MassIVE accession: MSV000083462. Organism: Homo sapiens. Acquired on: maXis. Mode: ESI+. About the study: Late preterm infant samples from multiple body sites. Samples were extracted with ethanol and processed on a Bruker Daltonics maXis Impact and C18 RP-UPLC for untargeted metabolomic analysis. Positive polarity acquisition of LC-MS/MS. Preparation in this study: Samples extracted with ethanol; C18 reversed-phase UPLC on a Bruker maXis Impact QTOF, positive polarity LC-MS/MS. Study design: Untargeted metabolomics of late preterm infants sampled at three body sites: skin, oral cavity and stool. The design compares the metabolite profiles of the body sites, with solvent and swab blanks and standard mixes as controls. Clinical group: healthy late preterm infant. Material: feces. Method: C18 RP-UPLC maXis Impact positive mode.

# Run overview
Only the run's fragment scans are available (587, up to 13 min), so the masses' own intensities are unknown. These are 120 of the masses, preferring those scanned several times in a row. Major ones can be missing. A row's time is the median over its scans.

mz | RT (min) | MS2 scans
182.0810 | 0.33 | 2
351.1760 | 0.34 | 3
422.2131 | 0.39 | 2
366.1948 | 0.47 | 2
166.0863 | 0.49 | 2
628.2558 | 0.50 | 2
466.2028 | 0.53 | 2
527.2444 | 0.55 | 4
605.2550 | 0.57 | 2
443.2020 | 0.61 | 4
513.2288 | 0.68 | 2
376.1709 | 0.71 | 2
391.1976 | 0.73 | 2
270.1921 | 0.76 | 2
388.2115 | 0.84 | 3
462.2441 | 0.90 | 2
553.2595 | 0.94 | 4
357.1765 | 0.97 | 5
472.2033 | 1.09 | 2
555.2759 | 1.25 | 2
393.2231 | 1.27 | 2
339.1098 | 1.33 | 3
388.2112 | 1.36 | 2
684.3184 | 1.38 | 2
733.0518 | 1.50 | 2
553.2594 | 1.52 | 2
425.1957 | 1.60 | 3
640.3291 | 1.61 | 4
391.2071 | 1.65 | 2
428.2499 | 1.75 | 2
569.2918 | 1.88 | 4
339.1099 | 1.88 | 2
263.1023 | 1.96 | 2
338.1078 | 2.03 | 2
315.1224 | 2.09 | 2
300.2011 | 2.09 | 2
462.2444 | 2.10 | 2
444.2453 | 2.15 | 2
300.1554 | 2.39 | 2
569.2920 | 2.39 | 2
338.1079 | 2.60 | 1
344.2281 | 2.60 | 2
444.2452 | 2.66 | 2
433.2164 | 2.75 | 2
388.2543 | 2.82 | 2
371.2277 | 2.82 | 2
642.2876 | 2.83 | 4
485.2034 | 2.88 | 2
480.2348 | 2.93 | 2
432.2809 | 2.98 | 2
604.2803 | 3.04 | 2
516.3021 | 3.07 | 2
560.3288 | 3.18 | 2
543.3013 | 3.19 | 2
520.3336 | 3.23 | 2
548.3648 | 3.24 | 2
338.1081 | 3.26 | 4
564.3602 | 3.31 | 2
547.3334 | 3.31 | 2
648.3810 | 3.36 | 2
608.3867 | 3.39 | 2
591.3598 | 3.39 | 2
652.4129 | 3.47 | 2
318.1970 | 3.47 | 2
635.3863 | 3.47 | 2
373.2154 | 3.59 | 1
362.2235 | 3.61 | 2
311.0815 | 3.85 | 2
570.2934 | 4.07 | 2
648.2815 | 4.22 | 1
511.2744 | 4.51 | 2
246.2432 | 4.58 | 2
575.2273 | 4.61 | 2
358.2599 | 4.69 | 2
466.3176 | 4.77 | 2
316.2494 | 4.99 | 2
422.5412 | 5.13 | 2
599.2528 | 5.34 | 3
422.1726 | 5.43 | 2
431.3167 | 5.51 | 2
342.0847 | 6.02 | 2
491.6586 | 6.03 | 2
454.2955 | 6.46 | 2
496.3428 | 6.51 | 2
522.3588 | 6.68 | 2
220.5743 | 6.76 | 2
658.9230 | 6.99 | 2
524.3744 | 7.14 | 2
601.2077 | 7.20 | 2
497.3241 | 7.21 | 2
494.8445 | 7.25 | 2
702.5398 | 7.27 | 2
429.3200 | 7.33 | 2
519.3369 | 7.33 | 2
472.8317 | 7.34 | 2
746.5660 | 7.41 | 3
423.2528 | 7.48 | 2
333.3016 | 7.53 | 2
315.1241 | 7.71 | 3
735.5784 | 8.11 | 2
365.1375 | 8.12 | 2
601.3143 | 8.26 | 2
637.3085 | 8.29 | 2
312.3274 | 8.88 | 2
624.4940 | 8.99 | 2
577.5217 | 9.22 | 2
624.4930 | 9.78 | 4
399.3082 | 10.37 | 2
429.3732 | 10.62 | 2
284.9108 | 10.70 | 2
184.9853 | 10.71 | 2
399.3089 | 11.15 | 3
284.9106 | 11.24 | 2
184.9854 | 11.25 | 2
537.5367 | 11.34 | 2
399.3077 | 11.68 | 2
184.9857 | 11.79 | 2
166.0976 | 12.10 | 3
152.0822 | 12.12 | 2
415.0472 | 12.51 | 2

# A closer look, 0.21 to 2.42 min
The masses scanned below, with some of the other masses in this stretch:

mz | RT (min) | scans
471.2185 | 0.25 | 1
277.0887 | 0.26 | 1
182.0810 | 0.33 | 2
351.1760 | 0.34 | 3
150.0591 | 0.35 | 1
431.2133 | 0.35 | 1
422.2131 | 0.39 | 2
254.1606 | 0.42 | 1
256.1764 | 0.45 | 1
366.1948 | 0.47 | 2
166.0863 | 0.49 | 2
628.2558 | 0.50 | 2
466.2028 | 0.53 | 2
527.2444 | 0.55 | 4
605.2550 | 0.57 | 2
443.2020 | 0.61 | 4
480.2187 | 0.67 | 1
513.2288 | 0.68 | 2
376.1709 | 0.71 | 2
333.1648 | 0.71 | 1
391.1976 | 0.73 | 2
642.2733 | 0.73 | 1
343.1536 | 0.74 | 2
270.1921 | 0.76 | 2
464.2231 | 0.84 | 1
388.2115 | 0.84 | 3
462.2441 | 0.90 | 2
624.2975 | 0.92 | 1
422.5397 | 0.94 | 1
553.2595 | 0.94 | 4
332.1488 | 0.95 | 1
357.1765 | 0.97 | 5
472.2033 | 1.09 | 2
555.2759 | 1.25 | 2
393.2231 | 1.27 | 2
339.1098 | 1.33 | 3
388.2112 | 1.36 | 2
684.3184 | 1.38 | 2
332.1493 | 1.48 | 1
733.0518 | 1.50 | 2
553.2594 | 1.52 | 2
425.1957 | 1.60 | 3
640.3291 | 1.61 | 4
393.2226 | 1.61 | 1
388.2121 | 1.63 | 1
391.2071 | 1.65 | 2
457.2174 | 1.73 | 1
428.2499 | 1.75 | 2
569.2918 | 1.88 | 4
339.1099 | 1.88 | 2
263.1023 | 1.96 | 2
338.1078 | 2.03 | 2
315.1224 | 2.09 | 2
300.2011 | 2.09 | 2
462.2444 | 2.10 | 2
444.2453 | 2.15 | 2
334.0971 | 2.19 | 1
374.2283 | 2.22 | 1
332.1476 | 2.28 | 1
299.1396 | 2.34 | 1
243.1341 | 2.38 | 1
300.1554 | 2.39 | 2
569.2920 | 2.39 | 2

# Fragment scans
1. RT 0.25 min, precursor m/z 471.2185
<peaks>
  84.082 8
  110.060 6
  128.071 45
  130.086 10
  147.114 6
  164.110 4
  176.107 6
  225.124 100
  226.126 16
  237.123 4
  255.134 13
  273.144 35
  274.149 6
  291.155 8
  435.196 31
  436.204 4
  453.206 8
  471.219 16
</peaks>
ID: Composition C18H35N2O12+; not identified further. Confidence 0.98.
Peaks: m/z 84.082 C5H10N+; m/z 110.060 C6H8NO+; m/z 128.071 C6H10NO2+; m/z 130.086 C6H12NO2+; m/z 147.114 C6H15N2O2+; m/z 176.107 C11H14NO+; m/z 225.124 C11H17N2O3+; m/z 237.123 C12H17N2O3+; m/z 255.134 C12H19N2O4+; m/z 273.144 C12H21N2O5+; m/z 291.155 C12H23N2O6+; m/z 435.196 C18H31N2O10+; m/z 453.206 C18H33N2O11+; m/z 471.219 precursor

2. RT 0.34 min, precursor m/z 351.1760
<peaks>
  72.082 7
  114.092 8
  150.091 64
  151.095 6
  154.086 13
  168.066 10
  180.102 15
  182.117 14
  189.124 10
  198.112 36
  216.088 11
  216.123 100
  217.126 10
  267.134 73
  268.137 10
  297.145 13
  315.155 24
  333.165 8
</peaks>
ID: C14H27N2O8+; most likely C14H26N2O8 as [M+H]+. No structure assigned. Confidence 0.99.
Peaks: m/z 72.082 C4H10N+; m/z 114.092 C6H12NO+; m/z 150.091 C9H12NO+; m/z 154.086 C8H12NO2+; m/z 168.066 C8H10NO3+; m/z 180.102 C10H14NO2+; m/z 182.117 C10H16NO2+; m/z 189.124 C8H17N2O3+; m/z 198.112 C10H16NO3+; m/z 216.088 C9H14NO5+; m/z 216.123 C10H18NO4+; m/z 267.134 C13H19N2O4+; m/z 297.145 C14H21N2O5+; m/z 315.155 C14H23N2O6+; m/z 333.165 C14H25N2O7+

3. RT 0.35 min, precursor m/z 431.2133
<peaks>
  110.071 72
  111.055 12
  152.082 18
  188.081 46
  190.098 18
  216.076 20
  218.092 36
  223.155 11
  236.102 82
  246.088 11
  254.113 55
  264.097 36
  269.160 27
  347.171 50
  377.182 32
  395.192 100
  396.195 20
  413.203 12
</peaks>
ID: C18H31N4O8+; most likely C18H30N4O8 as [M+H]+. No structure assigned. Confidence 0.93. Likely class: Carboxylic acids and derivatives.
Peaks: m/z 110.071 C5H8N3+; m/z 111.055 C5H7N2O+; m/z 152.082 C7H10N3O+; m/z 188.081 C10H10N3O+; m/z 190.098 C10H12N3O+; m/z 218.092 C11H12N3O2+; m/z 236.102 C11H14N3O3+; m/z 254.113 C11H16N3O4+; m/z 377.182 C18H25N4O5+; m/z 395.192 C18H27N4O6+; m/z 413.203 C18H29N4O7+

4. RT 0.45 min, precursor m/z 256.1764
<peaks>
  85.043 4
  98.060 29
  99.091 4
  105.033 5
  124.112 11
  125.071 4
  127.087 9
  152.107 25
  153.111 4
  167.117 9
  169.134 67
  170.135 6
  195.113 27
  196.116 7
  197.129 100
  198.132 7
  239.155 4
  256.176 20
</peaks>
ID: C11H22N5O2+; most likely C11H21N5O2 as [M+H]+. No structure assigned. Confidence 0.98. Likely class: Carboxylic acids and derivatives.
Peaks: m/z 98.060 C5H8NO+; m/z 105.033 C7H5O+; m/z 124.112 C8H14N+; m/z 125.071 C6H9N2O+; m/z 127.087 C6H11N2O+; m/z 152.107 C9H14NO+; m/z 169.134 C9H17N2O+; m/z 195.113 C10H15N2O2+; m/z 197.129 C10H17N2O2+; m/z 256.176 precursor
Possible structures for C11H21N5O2 [M+H]+ (probability): 0.17 CC(C)C1NC(=O)C(CCCNC(=N)N)NC1=O (in silico); 0.83 other

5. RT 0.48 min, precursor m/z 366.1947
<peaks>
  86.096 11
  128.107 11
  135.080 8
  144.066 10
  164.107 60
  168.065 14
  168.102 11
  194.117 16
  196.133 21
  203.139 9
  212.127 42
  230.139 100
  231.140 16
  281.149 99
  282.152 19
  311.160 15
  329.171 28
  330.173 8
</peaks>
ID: Low-mass fragments fit 144.066 C6H10NO3+, 86.096 C5H12N+. No formula scored well. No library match.

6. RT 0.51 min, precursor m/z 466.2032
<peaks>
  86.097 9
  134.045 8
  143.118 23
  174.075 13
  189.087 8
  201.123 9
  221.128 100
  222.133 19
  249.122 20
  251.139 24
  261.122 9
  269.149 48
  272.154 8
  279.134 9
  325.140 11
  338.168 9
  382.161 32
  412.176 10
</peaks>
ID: Best ion formula, uncertain: C18H32N3O11+. Confidence 0.52.
Peaks: m/z 86.097 C5H12N+; m/z 134.045 C4H8NO4+; m/z 143.118 C7H15N2O+; m/z 189.087 C7H13N2O4+; m/z 201.123 C9H17N2O3+; m/z 221.128 C12H17N2O2+; m/z 251.139 C13H19N2O3+; m/z 269.149 C13H21N2O4+; m/z 325.140 C15H21N2O6+; m/z 382.161 C17H24N3O7+; m/z 412.176 C18H26N3O8+

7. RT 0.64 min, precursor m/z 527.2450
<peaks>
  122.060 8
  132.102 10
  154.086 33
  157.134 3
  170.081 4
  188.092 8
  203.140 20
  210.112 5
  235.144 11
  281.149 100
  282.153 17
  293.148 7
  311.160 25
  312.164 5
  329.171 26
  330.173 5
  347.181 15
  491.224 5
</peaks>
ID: C21H39N2O13+; most likely C21H38N2O13 as [M+H]+. No structure assigned. Confidence 0.76.
Peaks: m/z 122.060 C7H8NO+; m/z 132.102 C6H14NO2+; m/z 154.086 C8H12NO2+; m/z 188.092 C8H14NO4+; m/z 203.140 C9H19N2O3+; m/z 210.112 C11H16NO3+; m/z 235.144 C13H19N2O2+; m/z 281.149 C14H21N2O4+; m/z 329.171 C15H25N2O6+; m/z 347.181 C15H27N2O7+; m/z 491.224 C21H35N2O11+

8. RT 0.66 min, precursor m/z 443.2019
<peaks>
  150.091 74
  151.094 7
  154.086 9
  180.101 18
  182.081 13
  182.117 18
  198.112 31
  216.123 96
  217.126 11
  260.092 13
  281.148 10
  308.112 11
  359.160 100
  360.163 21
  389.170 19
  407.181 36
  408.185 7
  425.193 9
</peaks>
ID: C20H31N2O9+; most likely C20H30N2O9 as [M+H]+. No structure assigned. Confidence 0.84. Likely class: Carboxylic acids and derivatives.
Peaks: m/z 150.091 C9H12NO+; m/z 154.086 C8H12NO2+; m/z 180.101 C10H14NO2+; m/z 182.081 C9H12NO3+; m/z 182.117 C10H16NO2+; m/z 198.112 C10H16NO3+; m/z 216.123 C10H18NO4+; m/z 308.112 C15H18NO6+; m/z 359.160 C19H23N2O5+; m/z 389.170 C20H25N2O6+; m/z 407.181 C20H27N2O7+; m/z 425.193 C20H29N2O8+
Possible structures for C20H30N2O9 [M+H]+ (probability): 0.18 CC(C)C(NCC1(O)OCC(O)C(O)C1O)C(=O)NC(Cc1ccc(O)cc1)C(=O)O; 0.10 CC(C)C(NCC(=O)C(O)C(O)C(O)CO)C(=O)NC(Cc1ccc(O)cc1)C(=O)O (in silico); 0.72 other

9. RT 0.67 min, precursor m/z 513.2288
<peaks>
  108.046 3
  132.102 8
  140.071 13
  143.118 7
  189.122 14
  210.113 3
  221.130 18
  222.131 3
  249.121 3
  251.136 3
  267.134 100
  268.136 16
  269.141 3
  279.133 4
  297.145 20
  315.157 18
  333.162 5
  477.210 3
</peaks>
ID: C20H37N2O13+; most likely C20H36N2O13 as [M+H]+. No structure assigned. Confidence 0.76.
Peaks: m/z 132.102 C6H14NO2+; m/z 140.071 C7H10NO2+; m/z 143.118 C7H15N2O+; m/z 221.130 C12H17N2O2+; m/z 267.134 C13H19N2O4+; m/z 315.157 C14H23N2O6+

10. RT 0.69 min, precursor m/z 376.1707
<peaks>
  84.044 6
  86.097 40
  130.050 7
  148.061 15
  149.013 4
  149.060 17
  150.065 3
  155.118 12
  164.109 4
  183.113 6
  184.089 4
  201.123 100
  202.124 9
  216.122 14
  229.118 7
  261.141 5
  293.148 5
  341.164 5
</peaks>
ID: C15H26N3O8+; most likely C15H25N3O8 as [M+H]+. No structure assigned. Confidence 0.97.
Peaks: m/z 84.044 C4H6NO+; m/z 86.097 C5H12N+; m/z 130.050 C5H8NO3+; m/z 148.061 C5H10NO4+; m/z 149.060 C9H9O2+; m/z 155.118 C8H15N2O+; m/z 183.113 C9H15N2O2+; m/z 201.123 C9H17N2O3+; m/z 229.118 C10H17N2O4+
Possible structures for C15H25N3O8 [M+H]+ (probability): 0.11 Asp-Ile-Glu, CCC(C)C(NC(=O)C(N)CC(=O)O)C(=O)NC(CCC(=O)O)C(=O)O; 0.09 Asp-Leu-Glu, CC(C)CC(NC(=O)C(N)CC(=O)O)C(=O)NC(CCC(=O)O)C(=O)O; 0.04 CC(C)CC(NC(=O)CC(N)C(=O)O)C(=O)NC(CCC(=O)O)C(=O)O (in silico); 0.76 other

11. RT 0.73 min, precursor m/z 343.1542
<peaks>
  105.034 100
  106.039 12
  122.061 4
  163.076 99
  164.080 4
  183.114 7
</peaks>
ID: [M+H]+ of C20H22O5; best candidate, uncertain: Di(propylene glycol) dibenzoate, CC(COCC(C)OC(=O)c1ccccc1)OC(=O)c1ccccc1. Confidence 0.60. Likely class: Benzene and substituted derivatives.
Peaks: m/z 105.034 C7H5O+; m/z 163.076 C10H11O2+
Possible structures for C20H22O5 [M+H]+ (probability): 0.60 Di(propylene glycol) dibenzoate, CC(COCC(C)OC(=O)c1ccccc1)OC(=O)c1ccccc1; 0.11 2-(2-benzoyloxypropoxy)propyl benzoate, CC(COC(=O)c1ccccc1)OCC(C)OC(=O)c1ccccc1; 0.10 3-(3-benzoyloxypropoxy)propyl benzoate, O=C(OCCCOCCCOC(=O)c1ccccc1)c1ccccc1; 0.09 2-(1-benzoyloxypropan-2-yloxy)propyl benzoate, CC(COC(=O)c1ccccc1)OC(C)COC(=O)c1ccccc1; 0.10 other

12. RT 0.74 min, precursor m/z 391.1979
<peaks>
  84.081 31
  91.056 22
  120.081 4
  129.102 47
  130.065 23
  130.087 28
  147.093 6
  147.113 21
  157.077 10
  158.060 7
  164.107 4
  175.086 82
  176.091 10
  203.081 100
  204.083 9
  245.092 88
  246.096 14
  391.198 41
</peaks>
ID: C19H27N4O5+; most likely C19H26N4O5 as [M+H]+. No structure assigned. Confidence 0.97. Likely class: Carboxylic acids and derivatives.
Peaks: m/z 84.081 C5H10N+; m/z 91.056 C7H7+; m/z 120.081 C8H10N+; m/z 129.102 C6H13N2O+; m/z 130.065 C9H8N+; m/z 130.087 C6H12NO2+; m/z 147.093 C9H11N2+; m/z 147.113 C6H15N2O2+; m/z 157.077 C10H9N2+; m/z 164.107 C10H14NO+; m/z 175.086 C10H11N2O+; m/z 203.081 C11H11N2O2+; m/z 245.092 C13H13N2O3+; m/z 391.198 precursor
Possible structures for C19H26N4O5 [M+H]+ (probability): 0.19 NCCCCC(NC(=O)CC1NC(=O)C(Cc2ccccc2)NC1=O)C(=O)O (in silico); 0.81 other

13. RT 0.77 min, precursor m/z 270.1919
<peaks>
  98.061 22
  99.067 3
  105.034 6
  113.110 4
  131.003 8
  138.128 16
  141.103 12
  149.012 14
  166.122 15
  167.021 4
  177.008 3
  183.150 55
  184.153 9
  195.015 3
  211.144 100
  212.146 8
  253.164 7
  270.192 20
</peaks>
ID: C12H24N5O2+; most likely C12H23N5O2 as [M+H]+. No structure assigned. Confidence 0.95. Likely class: Carboxylic acids and derivatives.
Peaks: m/z 98.061 C5H8NO+; m/z 105.034 C7H5O+; m/z 138.128 C9H16N+; m/z 141.103 C7H13N2O+; m/z 183.150 C10H19N2O+; m/z 211.144 C11H19N2O2+; m/z 270.192 precursor
Possible structures for C12H23N5O2 [M+H]+ (probability): 0.44 cyclo(L-Leu-Arg), CC(C)CC1NC(=O)C(CCCNC(=N)N)NC1=O; 0.07 CCC(C)C1NC(=O)C(CCCNC(=N)N)NC1=O (in silico); 0.49 other

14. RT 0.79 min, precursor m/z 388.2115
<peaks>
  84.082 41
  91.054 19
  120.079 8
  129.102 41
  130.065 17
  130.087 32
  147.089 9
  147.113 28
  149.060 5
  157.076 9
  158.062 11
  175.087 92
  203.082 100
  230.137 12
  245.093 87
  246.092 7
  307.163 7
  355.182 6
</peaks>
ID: Low-mass fragments fit 147.113 C6H15N2O2+, 130.087 C6H12NO2+, 130.065 C9H8N+, 91.054 C7H7+, 84.082 C5H10N+. No formula scored well. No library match.

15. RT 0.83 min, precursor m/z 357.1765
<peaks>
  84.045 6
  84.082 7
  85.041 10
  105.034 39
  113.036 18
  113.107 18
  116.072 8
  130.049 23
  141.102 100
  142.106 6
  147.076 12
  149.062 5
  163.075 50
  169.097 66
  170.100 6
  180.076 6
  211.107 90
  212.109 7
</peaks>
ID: C15H25N4O6+; most likely C15H24N4O6 as [M+H]+. No structure assigned. Confidence 0.92. Likely class: Carboxylic acids and derivatives.
Peaks: m/z 84.045 C4H6NO+; m/z 84.082 C5H10N+; m/z 85.041 C3H5N2O+; m/z 105.034 C7H5O+; m/z 113.036 C4H5N2O2+; m/z 113.107 C6H13N2+; m/z 130.049 C5H8NO3+; m/z 141.102 C7H13N2O+; m/z 147.076 C5H11N2O3+; m/z 163.075 C10H11O2+; m/z 169.097 C8H13N2O2+; m/z 211.107 C10H15N2O3+
Possible structures for C15H24N4O6 [M+H]+ (probability): 0.15 CC(C)CC1NC(=O)C(CC(=O)NC(CCC(N)=O)C(=O)O)NC1=O (in silico); 0.85 other

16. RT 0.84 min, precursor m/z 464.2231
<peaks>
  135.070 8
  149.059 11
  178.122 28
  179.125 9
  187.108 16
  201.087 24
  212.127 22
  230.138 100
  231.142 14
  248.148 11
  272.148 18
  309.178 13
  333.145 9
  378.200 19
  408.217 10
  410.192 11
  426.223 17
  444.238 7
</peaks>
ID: Losses from the precursor: 3 H2O to 410.192. No formula scored well. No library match.

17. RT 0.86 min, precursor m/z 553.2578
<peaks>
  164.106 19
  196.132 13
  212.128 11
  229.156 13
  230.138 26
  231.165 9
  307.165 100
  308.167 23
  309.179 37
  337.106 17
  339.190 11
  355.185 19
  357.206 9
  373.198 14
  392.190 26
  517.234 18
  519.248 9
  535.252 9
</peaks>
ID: Best ion formula, uncertain: C23H41N2O13+. Confidence 0.52.
Peaks: m/z 164.106 C10H14NO+; m/z 212.128 C11H18NO3+; m/z 229.156 C11H21N2O3+; m/z 230.138 C11H20NO4+; m/z 373.198 C17H29N2O7+; m/z 535.252 C23H39N2O12+

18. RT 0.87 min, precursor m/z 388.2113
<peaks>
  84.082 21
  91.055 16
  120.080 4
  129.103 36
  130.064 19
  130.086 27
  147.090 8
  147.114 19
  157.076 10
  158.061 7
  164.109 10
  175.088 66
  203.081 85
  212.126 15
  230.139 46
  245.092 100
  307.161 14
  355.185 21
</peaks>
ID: Low-mass fragments fit 164.109 C10H14NO+, 157.076 C10H9N2+, 91.055 C7H7+, 84.082 C5H10N+. No formula scored well. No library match.

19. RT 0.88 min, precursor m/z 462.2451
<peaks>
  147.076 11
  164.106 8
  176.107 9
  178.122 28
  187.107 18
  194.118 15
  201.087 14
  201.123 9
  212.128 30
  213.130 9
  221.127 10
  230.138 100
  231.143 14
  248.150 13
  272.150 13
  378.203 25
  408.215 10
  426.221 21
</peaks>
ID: C20H36N3O9+; most likely C20H35N3O9 as [M+H]+. No structure assigned. Confidence 0.92.
Peaks: m/z 147.076 C5H11N2O3+; m/z 176.107 C11H14NO+; m/z 178.122 C11H16NO+; m/z 194.118 C11H16NO2+; m/z 201.087 C8H13N2O4+; m/z 201.123 C9H17N2O3+; m/z 212.128 C11H18NO3+; m/z 230.138 C11H20NO4+; m/z 248.150 C11H22NO5+; m/z 272.150 C13H22NO5+; m/z 378.203 C19H28N3O5+; m/z 408.215 C20H30N3O6+
Possible structures for C20H35N3O9 [M+H]+ (probability): 0.09 CCC(C)C(NCC(=O)C(O)C(O)C(O)CO)C(=O)N1CCCC1C(=O)NC(C)C(=O)O (in silico); 0.09 CC(C)CC(NCC(=O)C(O)C(O)C(O)CO)C(=O)N1CCCC1C(=O)NC(C)C(=O)O (in silico); 0.82 other

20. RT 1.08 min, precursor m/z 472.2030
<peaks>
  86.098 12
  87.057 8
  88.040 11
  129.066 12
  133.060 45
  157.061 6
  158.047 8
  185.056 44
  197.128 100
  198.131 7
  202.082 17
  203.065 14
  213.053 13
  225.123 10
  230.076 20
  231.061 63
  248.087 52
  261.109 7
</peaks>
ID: C19H30N5O9+; most likely C19H29N5O9 as [M+H]+. No structure assigned. Confidence 0.95.
Peaks: m/z 87.057 C3H7N2O+; m/z 88.040 C3H6NO2+; m/z 129.066 C5H9N2O2+; m/z 133.060 C4H9N2O3+; m/z 157.061 C6H9N2O3+; m/z 158.047 C7H4N5+; m/z 185.056 C7H9N2O4+; m/z 197.128 C10H17N2O2+; m/z 202.082 C7H12N3O4+; m/z 213.053 C8H9N2O5+; m/z 225.123 C11H17N2O3+; m/z 231.061 C8H11N2O6+; m/z 248.087 C8H14N3O6+; m/z 261.109 C10H17N2O6+

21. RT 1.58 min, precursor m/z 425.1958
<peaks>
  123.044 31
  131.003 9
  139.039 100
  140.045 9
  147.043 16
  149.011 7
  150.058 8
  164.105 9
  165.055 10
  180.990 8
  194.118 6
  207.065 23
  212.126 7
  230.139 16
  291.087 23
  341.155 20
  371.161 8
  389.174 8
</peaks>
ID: Best ion formula, uncertain: C25H29O6+. A better scan would help confirm this. Confidence 0.73.
Peaks: m/z 123.044 C7H7O2+; m/z 139.039 C7H7O3+; m/z 147.043 C9H7O2+; m/z 165.055 C9H9O3+; m/z 207.065 C11H11O4+; m/z 291.087 C15H15O6+; m/z 341.155 C24H21O2+; m/z 389.174 C25H25O4+

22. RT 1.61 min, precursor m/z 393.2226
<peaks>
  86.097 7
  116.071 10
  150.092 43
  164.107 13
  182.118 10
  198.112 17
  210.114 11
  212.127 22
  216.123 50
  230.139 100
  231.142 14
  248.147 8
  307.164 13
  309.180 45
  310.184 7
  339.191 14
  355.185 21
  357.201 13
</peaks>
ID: C17H33N2O8+; most likely C17H32N2O8 as [M+H]+. No structure assigned. Confidence 0.95. Likely class: Carboxylic acids and derivatives.
Peaks: m/z 86.097 C5H12N+; m/z 116.071 C5H10NO2+; m/z 150.092 C9H12NO+; m/z 164.107 C10H14NO+; m/z 182.118 C10H16NO2+; m/z 198.112 C10H16NO3+; m/z 210.114 C11H16NO3+; m/z 212.127 C11H18NO3+; m/z 216.123 C10H18NO4+; m/z 230.139 C11H20NO4+; m/z 307.164 C16H23N2O4+; m/z 309.180 C16H25N2O4+; m/z 357.201 C17H29N2O6+

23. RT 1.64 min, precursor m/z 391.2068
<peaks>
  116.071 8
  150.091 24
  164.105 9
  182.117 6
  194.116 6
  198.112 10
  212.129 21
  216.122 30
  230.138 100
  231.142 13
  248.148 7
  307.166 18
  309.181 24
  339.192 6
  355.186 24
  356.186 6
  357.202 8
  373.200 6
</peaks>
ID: C17H31N2O8+; most likely C17H30N2O8 as [M+H]+. No structure assigned. Confidence 0.96. Likely class: Carboxylic acids and derivatives.
Peaks: m/z 116.071 C5H10NO2+; m/z 150.091 C9H12NO+; m/z 182.117 C10H16NO2+; m/z 198.112 C10H16NO3+; m/z 212.129 C11H18NO3+; m/z 216.122 C10H18NO4+; m/z 230.138 C11H20NO4+; m/z 307.166 C16H23N2O4+; m/z 309.181 C16H25N2O4+; m/z 355.186 C17H27N2O6+; m/z 373.200 C17H29N2O7+
Possible structures for C17H30N2O8 [M+H]+ (probability): 0.12 CC(C)CC(NCC(=O)C(O)C(O)C(O)CO)C(=O)N1CCCC1C(=O)O (in silico); 0.04 CCC(C)C(NCC(=O)C(O)C(O)C(O)CO)C(=O)N1CCCC1C(=O)O (in silico); 0.84 other

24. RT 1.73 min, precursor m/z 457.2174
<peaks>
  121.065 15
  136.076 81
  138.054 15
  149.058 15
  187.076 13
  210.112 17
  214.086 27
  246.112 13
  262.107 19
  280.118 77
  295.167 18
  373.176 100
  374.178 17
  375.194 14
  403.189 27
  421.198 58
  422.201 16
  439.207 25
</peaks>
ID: C21H33N2O9+; most likely C21H32N2O9 as [M+H]+. No structure assigned. Confidence 0.90. Likely class: Carboxylic acids and derivatives.
Peaks: m/z 121.065 C8H9O+; m/z 136.076 C8H10NO+; m/z 138.054 C7H8NO2+; m/z 187.076 C12H11O2+; m/z 210.112 C11H16NO3+; m/z 214.086 C13H12NO2+; m/z 246.112 C14H16NO3+; m/z 262.107 C14H16NO4+; m/z 280.118 C14H18NO5+; m/z 295.167 C15H23N2O4+; m/z 373.176 C20H25N2O5+; m/z 375.194 C20H27N2O5+; m/z 403.189 C21H27N2O6+; m/z 421.198 C21H29N2O7+; m/z 439.207 C21H31N2O8+

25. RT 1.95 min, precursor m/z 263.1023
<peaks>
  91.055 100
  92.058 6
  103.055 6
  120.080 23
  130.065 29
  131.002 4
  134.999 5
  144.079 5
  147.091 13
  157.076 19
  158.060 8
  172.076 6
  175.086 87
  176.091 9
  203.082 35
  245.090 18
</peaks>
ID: [M+H]+ of C13H14N2O4; probably O=C(O)CC1NC(=O)C(Cc2ccccc2)NC1=O or a near isomer. Confidence 0.71. Likely class: Carboxylic acids and derivatives.
Peaks: m/z 91.055 C7H7+; m/z 103.055 C8H7+; m/z 120.080 C8H10N+; m/z 130.065 C9H8N+; m/z 157.076 C10H9N2+; m/z 158.060 C10H8NO+; m/z 172.076 C11H10NO+; m/z 175.086 C10H11N2O+; m/z 203.082 C11H11N2O2+

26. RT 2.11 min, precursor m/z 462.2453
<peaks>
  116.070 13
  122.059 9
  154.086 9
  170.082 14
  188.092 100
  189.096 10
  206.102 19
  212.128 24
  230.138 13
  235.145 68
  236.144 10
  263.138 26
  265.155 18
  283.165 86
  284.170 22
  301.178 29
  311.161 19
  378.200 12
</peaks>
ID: C20H36N3O9+; most likely C20H35N3O9 as [M+H]+. No structure assigned. Confidence 0.85.
Peaks: m/z 116.070 C5H10NO2+; m/z 122.059 C7H8NO+; m/z 154.086 C8H12NO2+; m/z 170.082 C8H12NO3+; m/z 188.092 C8H14NO4+; m/z 206.102 C8H16NO5+; m/z 212.128 C11H18NO3+; m/z 230.138 C11H20NO4+; m/z 235.145 C13H19N2O2+; m/z 236.144 C17H18N+; m/z 265.155 C14H21N2O3+; m/z 283.165 C14H23N2O4+; m/z 301.178 C14H25N2O5+; m/z 311.161 C15H23N2O5+
Possible structures for C20H35N3O9 [M+H]+ (probability): 0.07 CC(C)CC(NC(=O)C(C)NCC(=O)C(O)C(O)C(O)CO)C(=O)N1CCCC1C(=O)O (in silico); 0.05 CCC(C)C(NC(=O)C(C)NCC(=O)C(O)C(O)C(O)CO)C(=O)N1CCCC1C(=O)O (in silico); 0.88 other

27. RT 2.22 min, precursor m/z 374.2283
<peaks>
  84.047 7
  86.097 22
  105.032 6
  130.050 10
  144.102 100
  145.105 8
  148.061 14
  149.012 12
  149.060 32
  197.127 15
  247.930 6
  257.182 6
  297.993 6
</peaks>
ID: Best ion formula, uncertain: C17H32N3O6+. Confidence 0.73.
Peaks: m/z 86.097 C5H12N+; m/z 130.050 C5H8NO3+; m/z 144.102 C7H14NO2+; m/z 148.061 C5H10NO4+; m/z 149.060 C9H9O2+

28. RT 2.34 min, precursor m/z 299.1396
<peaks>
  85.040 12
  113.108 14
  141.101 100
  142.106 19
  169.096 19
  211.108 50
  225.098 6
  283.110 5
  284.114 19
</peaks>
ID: Low-mass fragments fit 113.108 C6H13N2+, 85.040 C3H5N2O+. No formula scored well. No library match.

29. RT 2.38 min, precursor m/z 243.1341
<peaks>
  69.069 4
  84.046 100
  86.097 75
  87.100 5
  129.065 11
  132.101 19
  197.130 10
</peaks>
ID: Composition C11H19N2O4+; not identified further. Confidence 1.00.
Peaks: m/z 84.046 C4H6NO+; m/z 86.097 C5H12N+; m/z 129.065 C5H9N2O2+; m/z 197.130 C10H17N2O2+

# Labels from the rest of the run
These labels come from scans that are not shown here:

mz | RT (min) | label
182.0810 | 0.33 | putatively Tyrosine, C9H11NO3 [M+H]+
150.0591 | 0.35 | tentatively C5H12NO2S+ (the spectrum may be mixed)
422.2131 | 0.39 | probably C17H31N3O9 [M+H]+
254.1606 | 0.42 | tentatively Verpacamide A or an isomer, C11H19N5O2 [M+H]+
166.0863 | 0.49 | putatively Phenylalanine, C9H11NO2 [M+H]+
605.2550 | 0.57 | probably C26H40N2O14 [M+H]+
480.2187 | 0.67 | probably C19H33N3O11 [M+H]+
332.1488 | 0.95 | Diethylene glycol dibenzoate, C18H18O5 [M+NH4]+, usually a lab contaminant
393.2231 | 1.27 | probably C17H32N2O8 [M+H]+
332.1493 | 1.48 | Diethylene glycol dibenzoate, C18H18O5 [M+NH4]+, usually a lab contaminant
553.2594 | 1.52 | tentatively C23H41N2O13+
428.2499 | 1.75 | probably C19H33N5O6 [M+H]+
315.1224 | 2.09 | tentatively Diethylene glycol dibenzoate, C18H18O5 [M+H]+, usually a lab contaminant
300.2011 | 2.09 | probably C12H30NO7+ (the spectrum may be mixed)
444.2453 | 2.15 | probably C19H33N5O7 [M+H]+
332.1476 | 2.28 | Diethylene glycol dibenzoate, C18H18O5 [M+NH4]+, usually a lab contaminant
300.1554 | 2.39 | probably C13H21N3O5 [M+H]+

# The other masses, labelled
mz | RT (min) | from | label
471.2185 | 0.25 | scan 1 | C18H35N2O12+
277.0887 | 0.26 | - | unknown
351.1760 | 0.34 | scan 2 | probably C14H26N2O8 [M+H]+
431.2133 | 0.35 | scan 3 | probably C18H30N4O8 [M+H]+
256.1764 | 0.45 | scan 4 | probably C11H21N5O2 [M+H]+
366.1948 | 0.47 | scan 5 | unknown
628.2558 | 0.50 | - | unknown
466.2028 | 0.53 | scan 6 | tentatively C18H32N3O11+
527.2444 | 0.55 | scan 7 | probably C21H38N2O13 [M+H]+
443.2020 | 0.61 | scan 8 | probably C20H30N2O9 [M+H]+
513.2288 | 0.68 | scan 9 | probably C20H36N2O13 [M+H]+
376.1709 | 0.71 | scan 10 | probably C15H25N3O8 [M+H]+
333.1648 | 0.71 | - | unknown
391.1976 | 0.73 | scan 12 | probably C19H26N4O5 [M+H]+
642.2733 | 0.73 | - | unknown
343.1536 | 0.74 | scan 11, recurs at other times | tentatively Di(propylene glycol) dibenzoate, C20H22O5 [M+H]+, usually a lab contaminant (perhaps background, or a peak's tail)
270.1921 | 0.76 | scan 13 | probably C12H23N5O2 [M+H]+
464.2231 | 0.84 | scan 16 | unknown
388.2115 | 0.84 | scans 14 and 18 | unknown
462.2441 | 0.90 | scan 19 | probably C20H35N3O9 [M+H]+
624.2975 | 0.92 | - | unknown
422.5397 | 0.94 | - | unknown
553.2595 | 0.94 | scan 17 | tentatively C23H41N2O13+
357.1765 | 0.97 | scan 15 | probably C15H24N4O6 [M+H]+
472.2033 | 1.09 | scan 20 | probably C19H29N5O9 [M+H]+
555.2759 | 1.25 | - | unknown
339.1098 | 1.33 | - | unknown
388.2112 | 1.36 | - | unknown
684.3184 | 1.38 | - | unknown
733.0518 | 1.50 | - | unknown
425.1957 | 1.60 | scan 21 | tentatively C25H29O6+
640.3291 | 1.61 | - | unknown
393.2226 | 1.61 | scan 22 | probably C17H32N2O8 [M+H]+
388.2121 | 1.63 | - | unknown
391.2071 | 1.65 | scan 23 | probably C17H30N2O8 [M+H]+
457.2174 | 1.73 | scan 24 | probably C21H32N2O9 [M+H]+
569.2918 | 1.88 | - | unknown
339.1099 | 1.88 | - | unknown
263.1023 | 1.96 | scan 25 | likely O=C(O)CC1NC(=O)C(Cc2ccccc2)NC1=O or an isomer, C13H14N2O4 [M+H]+
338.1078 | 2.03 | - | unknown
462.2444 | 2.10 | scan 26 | probably C20H35N3O9 [M+H]+
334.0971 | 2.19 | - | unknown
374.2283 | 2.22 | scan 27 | tentatively C17H32N3O6+
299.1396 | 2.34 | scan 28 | unknown
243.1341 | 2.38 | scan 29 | C11H19N2O4+
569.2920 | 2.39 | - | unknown